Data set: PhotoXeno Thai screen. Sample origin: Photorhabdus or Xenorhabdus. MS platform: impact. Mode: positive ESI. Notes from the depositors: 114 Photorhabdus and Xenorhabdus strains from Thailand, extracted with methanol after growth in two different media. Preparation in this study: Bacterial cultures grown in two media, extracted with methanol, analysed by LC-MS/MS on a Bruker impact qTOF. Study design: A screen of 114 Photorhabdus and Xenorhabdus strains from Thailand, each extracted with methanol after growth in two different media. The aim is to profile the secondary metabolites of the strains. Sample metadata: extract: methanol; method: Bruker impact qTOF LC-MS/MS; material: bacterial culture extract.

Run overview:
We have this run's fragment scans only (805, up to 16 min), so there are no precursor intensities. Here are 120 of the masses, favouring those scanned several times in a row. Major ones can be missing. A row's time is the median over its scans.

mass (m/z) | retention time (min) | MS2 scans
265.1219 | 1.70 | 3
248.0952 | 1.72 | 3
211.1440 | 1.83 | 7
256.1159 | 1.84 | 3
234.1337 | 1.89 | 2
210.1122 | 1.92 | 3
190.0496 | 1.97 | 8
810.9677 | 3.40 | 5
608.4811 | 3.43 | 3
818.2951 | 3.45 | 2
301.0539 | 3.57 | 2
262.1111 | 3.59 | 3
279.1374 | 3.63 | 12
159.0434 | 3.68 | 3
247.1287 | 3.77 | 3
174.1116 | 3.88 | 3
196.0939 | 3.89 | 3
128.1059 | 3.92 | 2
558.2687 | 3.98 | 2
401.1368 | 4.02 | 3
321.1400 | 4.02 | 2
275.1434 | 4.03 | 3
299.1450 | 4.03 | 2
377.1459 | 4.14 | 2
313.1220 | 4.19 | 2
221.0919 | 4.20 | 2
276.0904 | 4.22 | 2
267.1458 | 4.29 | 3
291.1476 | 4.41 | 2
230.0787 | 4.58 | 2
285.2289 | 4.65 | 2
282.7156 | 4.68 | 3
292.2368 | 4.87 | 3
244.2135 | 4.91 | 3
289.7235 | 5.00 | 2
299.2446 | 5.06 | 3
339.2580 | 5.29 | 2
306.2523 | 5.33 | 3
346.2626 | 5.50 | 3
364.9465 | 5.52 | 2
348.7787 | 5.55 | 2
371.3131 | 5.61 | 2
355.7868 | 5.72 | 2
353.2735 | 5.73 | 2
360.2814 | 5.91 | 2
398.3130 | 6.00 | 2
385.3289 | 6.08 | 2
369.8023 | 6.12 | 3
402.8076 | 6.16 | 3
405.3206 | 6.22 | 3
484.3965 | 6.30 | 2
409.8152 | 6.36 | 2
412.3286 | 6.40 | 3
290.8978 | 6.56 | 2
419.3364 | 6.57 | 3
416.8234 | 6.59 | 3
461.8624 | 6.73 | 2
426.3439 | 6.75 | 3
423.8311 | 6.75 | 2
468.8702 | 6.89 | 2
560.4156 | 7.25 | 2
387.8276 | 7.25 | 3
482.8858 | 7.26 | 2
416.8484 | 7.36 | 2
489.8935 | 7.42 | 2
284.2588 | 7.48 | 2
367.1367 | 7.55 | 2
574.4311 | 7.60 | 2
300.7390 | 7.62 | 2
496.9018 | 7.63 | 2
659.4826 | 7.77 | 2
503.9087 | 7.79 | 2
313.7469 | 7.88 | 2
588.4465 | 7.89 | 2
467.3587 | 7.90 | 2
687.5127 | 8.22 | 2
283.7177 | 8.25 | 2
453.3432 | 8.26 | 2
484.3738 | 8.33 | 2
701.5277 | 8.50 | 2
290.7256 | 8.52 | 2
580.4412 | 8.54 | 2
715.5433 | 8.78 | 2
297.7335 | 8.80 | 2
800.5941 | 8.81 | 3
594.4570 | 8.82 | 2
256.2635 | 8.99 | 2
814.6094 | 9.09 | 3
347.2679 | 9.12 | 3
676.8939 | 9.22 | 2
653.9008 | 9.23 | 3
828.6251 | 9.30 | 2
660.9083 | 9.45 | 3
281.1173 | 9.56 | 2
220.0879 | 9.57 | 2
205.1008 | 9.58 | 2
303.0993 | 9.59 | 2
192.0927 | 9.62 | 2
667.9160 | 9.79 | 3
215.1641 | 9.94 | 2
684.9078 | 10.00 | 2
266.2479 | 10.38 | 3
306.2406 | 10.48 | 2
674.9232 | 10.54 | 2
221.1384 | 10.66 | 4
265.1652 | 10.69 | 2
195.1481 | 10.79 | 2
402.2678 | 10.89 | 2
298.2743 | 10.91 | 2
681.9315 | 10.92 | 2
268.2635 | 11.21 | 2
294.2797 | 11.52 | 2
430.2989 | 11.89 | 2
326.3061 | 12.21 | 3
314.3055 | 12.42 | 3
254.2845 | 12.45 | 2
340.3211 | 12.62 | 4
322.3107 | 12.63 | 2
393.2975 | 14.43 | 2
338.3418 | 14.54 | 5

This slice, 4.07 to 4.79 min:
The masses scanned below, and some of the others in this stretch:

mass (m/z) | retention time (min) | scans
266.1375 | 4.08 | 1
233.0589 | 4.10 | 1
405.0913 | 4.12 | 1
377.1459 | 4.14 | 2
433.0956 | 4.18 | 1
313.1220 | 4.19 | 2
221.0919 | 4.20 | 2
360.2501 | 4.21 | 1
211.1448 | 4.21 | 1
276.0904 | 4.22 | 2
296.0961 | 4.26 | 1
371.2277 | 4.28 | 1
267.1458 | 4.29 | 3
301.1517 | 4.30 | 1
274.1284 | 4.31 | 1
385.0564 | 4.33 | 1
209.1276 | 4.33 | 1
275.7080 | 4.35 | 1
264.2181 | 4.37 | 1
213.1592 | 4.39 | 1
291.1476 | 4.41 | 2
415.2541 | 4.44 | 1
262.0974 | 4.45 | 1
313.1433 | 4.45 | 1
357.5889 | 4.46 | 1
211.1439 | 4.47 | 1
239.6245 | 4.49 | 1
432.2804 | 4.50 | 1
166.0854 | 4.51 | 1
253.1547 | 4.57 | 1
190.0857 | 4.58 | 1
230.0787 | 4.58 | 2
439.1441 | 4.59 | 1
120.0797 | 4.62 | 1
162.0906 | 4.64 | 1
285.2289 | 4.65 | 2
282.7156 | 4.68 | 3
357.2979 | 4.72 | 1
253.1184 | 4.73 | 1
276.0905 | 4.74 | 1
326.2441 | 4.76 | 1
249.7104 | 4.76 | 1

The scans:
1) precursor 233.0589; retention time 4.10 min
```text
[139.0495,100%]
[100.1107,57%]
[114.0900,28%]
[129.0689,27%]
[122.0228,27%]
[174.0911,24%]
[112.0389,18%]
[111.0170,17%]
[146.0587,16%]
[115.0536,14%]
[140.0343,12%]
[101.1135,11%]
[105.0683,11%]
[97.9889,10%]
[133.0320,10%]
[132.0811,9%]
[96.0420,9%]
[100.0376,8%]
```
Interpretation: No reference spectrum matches. No confident formula.

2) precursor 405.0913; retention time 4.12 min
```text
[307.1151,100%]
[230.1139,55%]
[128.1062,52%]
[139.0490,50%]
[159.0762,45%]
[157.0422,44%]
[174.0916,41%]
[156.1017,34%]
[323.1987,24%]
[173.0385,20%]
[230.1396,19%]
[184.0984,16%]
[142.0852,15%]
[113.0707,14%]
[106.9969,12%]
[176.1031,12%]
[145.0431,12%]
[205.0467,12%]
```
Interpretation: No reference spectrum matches. Tentative formulas, best first: C19H21N2O4S2+, score 0.14. Neutral losses: H3PO4 to 307.1151.

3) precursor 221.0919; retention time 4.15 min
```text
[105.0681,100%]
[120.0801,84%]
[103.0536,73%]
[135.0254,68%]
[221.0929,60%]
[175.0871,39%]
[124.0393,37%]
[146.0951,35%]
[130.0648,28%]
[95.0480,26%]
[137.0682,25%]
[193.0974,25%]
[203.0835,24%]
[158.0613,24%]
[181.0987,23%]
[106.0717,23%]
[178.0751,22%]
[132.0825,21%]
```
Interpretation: Ion formula probably C11H13N2O3+. Estimated probability 0.66.
Assigned peaks: m/z 95.0480 C6H7O+; m/z 103.0536 C8H7+; m/z 105.0681 C8H9+; m/z 120.0801 C8H10N+; m/z 124.0393 C6H6NO2+ (loss of C5H7NO); m/z 130.0648 C9H8N+ (loss of C2H5NO3); m/z 146.0951 C10H12N+ (loss of CHNO3); m/z 175.0871 C10H11N2O+ (loss of CH2O2); m/z 193.0974 C10H13N2O2+ (loss of CO); m/z 221.0929 C11H13N2O3+ (precursor)

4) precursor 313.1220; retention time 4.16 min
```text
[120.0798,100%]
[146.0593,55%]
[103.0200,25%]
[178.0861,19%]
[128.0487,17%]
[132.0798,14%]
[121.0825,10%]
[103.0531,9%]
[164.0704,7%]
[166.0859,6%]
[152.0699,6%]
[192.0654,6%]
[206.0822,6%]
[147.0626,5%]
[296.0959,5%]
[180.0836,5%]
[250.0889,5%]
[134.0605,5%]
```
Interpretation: C14H21N2O4S+; most likely C14H20N2O4S as [M+H]+. No structure assigned. Estimated probability 0.78.
Assigned peaks: m/z 103.0200 C4H7OS+; m/z 103.0531 C8H7+; m/z 120.0798 C8H10N+; m/z 128.0487 C9H6N+; m/z 132.0798 C9H10N+; m/z 134.0605 C8H8NO+; m/z 146.0593 C9H8NO+; m/z 152.0699 C8H10NO2+; m/z 164.0704 C9H10NO2+; m/z 166.0859 C9H12NO2+; m/z 178.0861 C10H12NO2+; m/z 180.0836 C10H14NS+; m/z 192.0654 C10H10NO3+; m/z 250.0889 C13H16NO2S+ (loss of CH5NO2); m/z 296.0959 C14H18NO4S+ (loss of NH3)
Candidates for C14H20N2O4S [M+H]+, with the chance of each: CSCC(N)C(O)C(=O)NC(Cc1ccccc1)C(=O)O (in silico), p=0.10; other, p=0.90

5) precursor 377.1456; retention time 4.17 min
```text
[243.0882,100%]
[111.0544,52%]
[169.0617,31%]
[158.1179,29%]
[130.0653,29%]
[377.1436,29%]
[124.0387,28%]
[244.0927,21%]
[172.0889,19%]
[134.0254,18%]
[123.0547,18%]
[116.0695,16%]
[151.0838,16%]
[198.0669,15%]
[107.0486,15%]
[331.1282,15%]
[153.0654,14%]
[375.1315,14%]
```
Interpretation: Tentatively Riboflavin, Cc1cc2nc3c(=O)[nH]c(=O)nc-3n(CC(O)C(O)C(O)CO)c2cc1C (C17H20N4O6, [M+H]+). Estimated probability 0.58. Class: Pteridines and derivatives.
Assigned peaks: m/z 107.0486 C7H7O+; m/z 111.0544 C5H7N2O+; m/z 116.0695 C5H10NO2+; m/z 123.0547 C6H7N2O+; m/z 124.0387 C6H6NO2+; m/z 130.0653 C9H8N+; m/z 153.0654 C7H9N2O2+; m/z 158.1179 C8H16NO2+; m/z 243.0882 C12H11N4O2+; m/z 377.1436 C17H21N4O6+ (precursor)
Candidates for C17H20N4O6 [M+H]+, with the chance of each: Riboflavin, Cc1cc2nc3c(=O)[nH]c(=O)nc-3n(CC(O)C(O)C(O)CO)c2cc1C, p=0.58; other, p=0.42

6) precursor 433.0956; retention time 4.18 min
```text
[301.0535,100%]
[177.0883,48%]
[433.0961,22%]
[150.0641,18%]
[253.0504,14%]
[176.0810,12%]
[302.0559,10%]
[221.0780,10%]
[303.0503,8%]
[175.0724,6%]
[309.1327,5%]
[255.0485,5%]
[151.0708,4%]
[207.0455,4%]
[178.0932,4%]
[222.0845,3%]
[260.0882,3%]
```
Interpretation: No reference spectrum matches. Tentative formulas, best first: C18H17N4O9+, score 0.14. Neutral losses: C5H8O4 to 301.0535.

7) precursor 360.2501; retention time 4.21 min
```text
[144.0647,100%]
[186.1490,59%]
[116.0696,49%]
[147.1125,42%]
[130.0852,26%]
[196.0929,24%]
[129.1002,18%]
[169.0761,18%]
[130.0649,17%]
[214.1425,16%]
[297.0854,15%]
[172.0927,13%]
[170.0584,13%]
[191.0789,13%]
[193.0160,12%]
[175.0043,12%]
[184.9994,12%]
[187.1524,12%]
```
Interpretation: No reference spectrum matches. No confident formula. By mass alone: 116.0696 C5H10NO2+.

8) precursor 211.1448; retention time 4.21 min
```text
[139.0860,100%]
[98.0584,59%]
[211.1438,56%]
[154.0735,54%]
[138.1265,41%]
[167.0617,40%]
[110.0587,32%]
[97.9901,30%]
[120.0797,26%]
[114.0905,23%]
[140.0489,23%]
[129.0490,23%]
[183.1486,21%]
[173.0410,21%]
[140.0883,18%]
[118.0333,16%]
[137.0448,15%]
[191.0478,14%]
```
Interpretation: C11H19N2O2+; most likely C11H18N2O2 as [M+H]+. No structure assigned. This scan alone may not settle the call. Estimated probability 0.73.
Assigned peaks: m/z 98.0584 C5H8NO+; m/z 110.0587 C6H8NO+; m/z 114.0905 C6H12NO+ (loss of C5H7NO); m/z 120.0797 C8H10N+ (loss of C3H9NO2); m/z 138.1265 C9H16N+ (loss of C2H3NO2); m/z 139.0860 C7H11N2O+ (loss of C4H8O); m/z 183.1486 C10H19N2O+ (loss of CO); m/z 211.1438 C11H19N2O2+ (precursor)
Candidates for C11H18N2O2 [M+H]+, with the chance of each: Cyclo(proline-leucine), CC(C)CC1NC(=O)C2CCCN2C1=O, p=0.15; other, p=0.85

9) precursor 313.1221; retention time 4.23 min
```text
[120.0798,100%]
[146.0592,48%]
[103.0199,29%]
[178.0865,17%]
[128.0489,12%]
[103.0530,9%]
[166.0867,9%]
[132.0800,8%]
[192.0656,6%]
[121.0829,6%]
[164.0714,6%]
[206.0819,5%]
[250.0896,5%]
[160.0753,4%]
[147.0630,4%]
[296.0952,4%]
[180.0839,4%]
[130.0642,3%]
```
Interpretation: C14H21N2O4S+; most likely C14H20N2O4S as [M+H]+. No structure assigned. Estimated probability 0.78.
Assigned peaks: m/z 103.0199 C4H7OS+; m/z 103.0530 C8H7+; m/z 120.0798 C8H10N+; m/z 128.0489 C9H6N+; m/z 132.0800 C9H10N+; m/z 146.0592 C9H8NO+; m/z 160.0753 C10H10NO+; m/z 250.0896 C13H16NO2S+ (loss of CH5NO2); m/z 296.0952 C14H18NO4S+ (loss of NH3)
Candidates for C14H20N2O4S [M+H]+, with the chance of each: CSCC(N)C(O)C(=O)NC(Cc1ccccc1)C(=O)O (in silico), p=0.10; other, p=0.90

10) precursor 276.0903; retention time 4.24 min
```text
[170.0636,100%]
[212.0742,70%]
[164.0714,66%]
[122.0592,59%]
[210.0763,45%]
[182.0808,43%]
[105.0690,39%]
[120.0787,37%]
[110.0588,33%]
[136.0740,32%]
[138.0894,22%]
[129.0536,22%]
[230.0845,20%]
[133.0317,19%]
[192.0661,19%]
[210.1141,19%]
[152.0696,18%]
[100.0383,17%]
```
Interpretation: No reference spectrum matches. Tentative formulas, best first: C11H18NO5S+, score 0.35. Neutral losses: CH2O2 to 230.0845, CH2O2 + H2O to 212.0742.

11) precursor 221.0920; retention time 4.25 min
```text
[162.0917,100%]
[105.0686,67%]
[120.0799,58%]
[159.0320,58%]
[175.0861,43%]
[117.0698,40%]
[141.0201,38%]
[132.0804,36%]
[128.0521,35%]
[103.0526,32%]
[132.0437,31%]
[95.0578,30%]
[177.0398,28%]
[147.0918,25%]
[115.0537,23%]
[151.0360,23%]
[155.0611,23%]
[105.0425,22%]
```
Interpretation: Ion formula probably C11H13N2O3+. Estimated probability 0.53.
Assigned peaks: m/z 103.0526 C8H7+; m/z 105.0425 C6H5N2+; m/z 105.0686 C8H9+; m/z 115.0537 C9H7+; m/z 117.0698 C9H9+; m/z 120.0799 C8H10N+; m/z 132.0437 C8H6NO+ (loss of C3H7NO2); m/z 132.0804 C9H10N+ (loss of C2H3NO3); m/z 147.0918 C9H11N2+ (loss of C2H2O3); m/z 155.0611 C10H7N2+; m/z 162.0917 C10H12NO+ (loss of CHNO2); m/z 175.0861 C10H11N2O+ (loss of CH2O2)
Candidates for C11H12N2O3 [M+H]+, with the chance of each: 2-hydroxy-tryptophan, NC(Cc1c(O)[nH]c2ccccc12)C(=O)O, p=0.14; other, p=0.86

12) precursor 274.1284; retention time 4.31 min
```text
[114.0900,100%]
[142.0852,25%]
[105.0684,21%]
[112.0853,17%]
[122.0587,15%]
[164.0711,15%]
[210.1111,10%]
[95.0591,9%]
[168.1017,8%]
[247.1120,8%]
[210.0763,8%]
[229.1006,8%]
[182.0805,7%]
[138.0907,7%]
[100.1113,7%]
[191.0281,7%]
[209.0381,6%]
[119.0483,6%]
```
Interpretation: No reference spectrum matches. No confident formula. Neutral losses: C5H8O4 to 142.0852. By mass alone: 100.1113 C6H14N+.

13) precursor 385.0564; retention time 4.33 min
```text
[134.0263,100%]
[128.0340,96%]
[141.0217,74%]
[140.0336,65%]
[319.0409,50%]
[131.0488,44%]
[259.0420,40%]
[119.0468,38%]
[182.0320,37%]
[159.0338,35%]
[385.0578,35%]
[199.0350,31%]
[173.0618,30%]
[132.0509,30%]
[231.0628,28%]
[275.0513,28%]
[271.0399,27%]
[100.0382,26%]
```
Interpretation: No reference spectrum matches. Tentative formulas, best first: C17H13N4O5S+, score 0.21.

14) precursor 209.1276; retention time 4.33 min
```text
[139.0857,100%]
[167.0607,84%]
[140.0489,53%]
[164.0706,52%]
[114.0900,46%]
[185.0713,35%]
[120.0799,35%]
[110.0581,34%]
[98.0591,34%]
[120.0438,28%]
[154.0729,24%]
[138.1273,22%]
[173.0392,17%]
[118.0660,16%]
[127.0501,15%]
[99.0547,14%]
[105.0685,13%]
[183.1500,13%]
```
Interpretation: Ion formula probably C11H17N2O2+. This scan alone may not settle the call. Estimated probability 0.71.
Assigned peaks: m/z 98.0591 C5H8NO+; m/z 99.0547 C4H7N2O+; m/z 105.0685 C8H9+; m/z 110.0581 C6H8NO+ (loss of C5H9NO); m/z 114.0900 C6H12NO+ (loss of C5H5NO); m/z 118.0660 C8H8N+ (loss of C3H9NO2); m/z 120.0438 C7H6NO+ (loss of C4H11NO); m/z 120.0799 C8H10N+ (loss of C3H7NO2); m/z 127.0501 C5H7N2O2+ (loss of C6H10); m/z 138.1273 C9H16N+ (loss of C2HNO2); m/z 139.0857 C7H11N2O+ (loss of C4H6O); m/z 164.0706 C9H10NO2+ (loss of C2H7N)

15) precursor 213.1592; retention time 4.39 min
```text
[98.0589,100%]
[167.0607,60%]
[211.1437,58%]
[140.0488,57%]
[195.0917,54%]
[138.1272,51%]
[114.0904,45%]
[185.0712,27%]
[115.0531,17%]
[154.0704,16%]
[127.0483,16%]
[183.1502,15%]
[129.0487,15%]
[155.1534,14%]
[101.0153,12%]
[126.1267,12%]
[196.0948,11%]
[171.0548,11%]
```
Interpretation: Ion formula C11H21N2O2+; adduct and structure open. This scan alone may not settle the call.

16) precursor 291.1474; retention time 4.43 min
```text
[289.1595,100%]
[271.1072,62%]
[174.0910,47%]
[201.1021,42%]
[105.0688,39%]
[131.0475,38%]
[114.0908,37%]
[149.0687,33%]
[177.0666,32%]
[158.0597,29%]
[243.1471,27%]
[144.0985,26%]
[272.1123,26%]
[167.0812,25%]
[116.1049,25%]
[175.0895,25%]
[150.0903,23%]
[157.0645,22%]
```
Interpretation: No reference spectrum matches. No confident formula.

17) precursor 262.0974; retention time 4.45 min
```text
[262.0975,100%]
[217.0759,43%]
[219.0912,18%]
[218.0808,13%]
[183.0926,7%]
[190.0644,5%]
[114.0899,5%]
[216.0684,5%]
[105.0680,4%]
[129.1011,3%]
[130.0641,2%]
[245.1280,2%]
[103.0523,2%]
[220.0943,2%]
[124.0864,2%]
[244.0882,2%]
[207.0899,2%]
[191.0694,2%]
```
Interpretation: Ion formula probably C16H12N3O+. Estimated probability 0.57.
Assigned peaks: m/z 103.0523 C8H7+; m/z 130.0641 C9H8N+; m/z 190.0644 C14H8N+ (loss of C2H4N2O); m/z 207.0899 C14H11N2+ (loss of C2HNO); m/z 217.0759 C15H9N2+ (loss of CH3NO); m/z 219.0912 C15H11N2+ (loss of HNCO); m/z 244.0882 C16H10N3+ (loss of H2O); m/z 262.0975 C16H12N3O+ (precursor)

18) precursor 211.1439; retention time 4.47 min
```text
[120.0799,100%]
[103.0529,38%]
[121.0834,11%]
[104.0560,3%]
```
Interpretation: Ion formula probably C11H19N2O2+. This scan alone may not settle the call. Estimated probability 0.64.
Assigned peaks: m/z 103.0529 C8H7+; m/z 120.0799 C8H10N+ (loss of C3H9NO2)

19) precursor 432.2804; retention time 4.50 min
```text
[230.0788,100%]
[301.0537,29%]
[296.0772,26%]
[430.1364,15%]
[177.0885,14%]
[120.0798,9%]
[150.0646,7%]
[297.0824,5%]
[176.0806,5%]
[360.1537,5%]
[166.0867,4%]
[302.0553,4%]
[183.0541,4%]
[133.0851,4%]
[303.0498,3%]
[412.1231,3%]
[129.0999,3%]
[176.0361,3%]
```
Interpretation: Ion formula probably C18H42NO10+. This scan alone may not settle the call.

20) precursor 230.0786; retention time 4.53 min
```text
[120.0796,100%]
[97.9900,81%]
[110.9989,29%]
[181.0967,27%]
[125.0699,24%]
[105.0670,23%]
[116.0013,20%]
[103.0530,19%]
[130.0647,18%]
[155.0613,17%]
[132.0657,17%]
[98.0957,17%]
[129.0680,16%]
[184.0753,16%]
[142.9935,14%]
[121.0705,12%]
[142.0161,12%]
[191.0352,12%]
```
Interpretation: Ion formula C11H13NNaO3+; adduct and structure open. Another ion of the same compound would help confirm this.

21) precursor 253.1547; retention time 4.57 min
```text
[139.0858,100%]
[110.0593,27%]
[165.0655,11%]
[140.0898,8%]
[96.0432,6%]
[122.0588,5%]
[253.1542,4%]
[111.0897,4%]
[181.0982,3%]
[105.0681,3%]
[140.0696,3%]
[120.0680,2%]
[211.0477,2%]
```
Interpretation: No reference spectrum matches. Tentative formulas, best first: C13H21N2O3+, score 0.66. Top candidate: [M+H]+ of C13H20N2O3. Under C13H21N2O3+: fragment formulas: 165.0655 C8H9N2O2+, 139.0858 C7H11N2O+, 122.0588 C7H8NO+, 110.0593 C6H8NO+, 96.0432 C5H6NO+.

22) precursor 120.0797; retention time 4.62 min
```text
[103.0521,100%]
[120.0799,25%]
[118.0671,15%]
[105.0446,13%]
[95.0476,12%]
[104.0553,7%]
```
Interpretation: Ion formula C8H10N+; adduct and structure open. This scan alone may not settle the call. Estimated probability 0.98.
Assigned peaks: m/z 103.0521 C8H7+ (loss of NH3); m/z 120.0799 C8H10N+ (precursor)

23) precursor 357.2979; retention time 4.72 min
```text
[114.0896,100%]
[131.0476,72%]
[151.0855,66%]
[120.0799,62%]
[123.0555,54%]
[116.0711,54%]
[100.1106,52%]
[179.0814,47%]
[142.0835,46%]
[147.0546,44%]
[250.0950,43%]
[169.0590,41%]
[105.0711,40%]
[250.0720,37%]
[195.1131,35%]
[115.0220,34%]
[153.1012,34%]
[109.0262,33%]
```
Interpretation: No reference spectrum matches. No confident formula. By mass alone: 116.0711 C5H10NO2+, 100.1106 C6H14N+.

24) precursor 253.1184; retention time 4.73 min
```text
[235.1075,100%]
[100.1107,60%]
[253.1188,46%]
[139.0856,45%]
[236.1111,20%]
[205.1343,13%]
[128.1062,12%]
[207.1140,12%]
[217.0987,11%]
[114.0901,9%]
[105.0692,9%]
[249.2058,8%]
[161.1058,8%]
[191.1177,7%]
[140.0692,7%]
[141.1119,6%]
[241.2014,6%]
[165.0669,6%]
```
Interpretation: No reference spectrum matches. Tentative formulas, best first: C12H17N2O4+, score 0.69. Top candidate: [M+H]+ of C12H16N2O4. Under C12H17N2O4+: fragment formulas: 235.1075 C12H15N2O3+, 207.1140 C11H15N2O2+, 191.1177 C11H15N2O+, 161.1058 C10H13N2+, 140.0692 C7H10NO2+, 139.0856 C7H11N2O+, 128.1062 C7H14NO+, 114.0901 C6H12NO+, 105.0692 C8H9+, 100.1107 C6H14N+. Neutral losses: H2O to 235.1075, 2 H2O to 217.0987, CH2O2 to 207.1140.

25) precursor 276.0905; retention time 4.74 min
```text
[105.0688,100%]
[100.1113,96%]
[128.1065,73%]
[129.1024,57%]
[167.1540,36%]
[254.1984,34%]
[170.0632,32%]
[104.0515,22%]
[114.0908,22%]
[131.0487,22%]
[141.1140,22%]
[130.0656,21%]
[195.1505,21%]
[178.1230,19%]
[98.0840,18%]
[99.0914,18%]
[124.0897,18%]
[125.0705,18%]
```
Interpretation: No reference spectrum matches. No confident formula. By mass alone: 100.1113 C6H14N+.

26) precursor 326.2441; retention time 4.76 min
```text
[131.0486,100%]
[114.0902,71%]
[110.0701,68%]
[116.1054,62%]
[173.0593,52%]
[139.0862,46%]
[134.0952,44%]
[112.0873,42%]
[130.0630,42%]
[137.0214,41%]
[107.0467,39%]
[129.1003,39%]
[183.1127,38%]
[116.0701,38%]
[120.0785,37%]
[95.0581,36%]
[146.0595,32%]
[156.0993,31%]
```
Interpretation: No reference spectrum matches. Tentative formulas, best first: C15H37NO4P+, score 0.20. By mass alone: 116.0701 C5H10NO2+.

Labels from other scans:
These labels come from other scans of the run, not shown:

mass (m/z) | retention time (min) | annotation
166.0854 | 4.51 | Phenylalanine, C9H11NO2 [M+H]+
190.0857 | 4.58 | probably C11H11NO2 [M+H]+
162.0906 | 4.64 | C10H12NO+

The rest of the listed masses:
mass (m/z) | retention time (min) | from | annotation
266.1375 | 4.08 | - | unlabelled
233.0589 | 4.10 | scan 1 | unlabelled
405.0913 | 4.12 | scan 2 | unlabelled
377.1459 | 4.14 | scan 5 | tentatively Riboflavin, C17H20N4O6 [M+H]+
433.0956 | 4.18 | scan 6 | unlabelled
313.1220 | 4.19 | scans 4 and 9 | probably C14H20N2O4S [M+H]+
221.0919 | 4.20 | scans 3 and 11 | tentatively C11H13N2O3+
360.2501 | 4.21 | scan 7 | unlabelled
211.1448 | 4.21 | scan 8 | probably C11H18N2O2 [M+H]+
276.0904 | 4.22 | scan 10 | unlabelled
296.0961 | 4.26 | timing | probably [M+H-NH3]+ of the molecule that gives 313.1220 (C14H20N2O4S)
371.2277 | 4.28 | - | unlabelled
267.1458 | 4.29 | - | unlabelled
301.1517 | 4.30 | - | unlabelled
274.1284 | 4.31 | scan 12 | unlabelled
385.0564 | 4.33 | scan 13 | unlabelled
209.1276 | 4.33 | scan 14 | tentatively C11H17N2O2+
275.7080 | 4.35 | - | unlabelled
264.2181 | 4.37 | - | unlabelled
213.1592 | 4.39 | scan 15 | probably C11H21N2O2+
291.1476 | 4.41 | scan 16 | unlabelled
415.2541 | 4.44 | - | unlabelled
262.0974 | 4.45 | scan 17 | tentatively C16H12N3O+
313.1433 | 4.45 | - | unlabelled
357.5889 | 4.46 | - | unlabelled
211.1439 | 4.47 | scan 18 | tentatively C11H19N2O2+
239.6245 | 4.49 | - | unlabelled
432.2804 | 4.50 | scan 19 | tentatively C18H42NO10+
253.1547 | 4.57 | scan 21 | unlabelled
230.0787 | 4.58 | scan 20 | probably C11H13NNaO3+
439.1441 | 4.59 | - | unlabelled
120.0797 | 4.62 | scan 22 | probably C8H10N+
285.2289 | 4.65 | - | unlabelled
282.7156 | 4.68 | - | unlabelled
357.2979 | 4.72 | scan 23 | unlabelled
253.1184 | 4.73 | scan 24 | unlabelled
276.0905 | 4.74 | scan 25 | unlabelled
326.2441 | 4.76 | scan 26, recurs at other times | unlabelled (perhaps background, or a peak's tail)
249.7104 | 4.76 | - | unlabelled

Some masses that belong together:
- At 4.19 min, 2 masses probably come from one molecule, C14H20N2O4S: 313.1220 [M+H]+ and 296.0961 [M+H-NH3]+.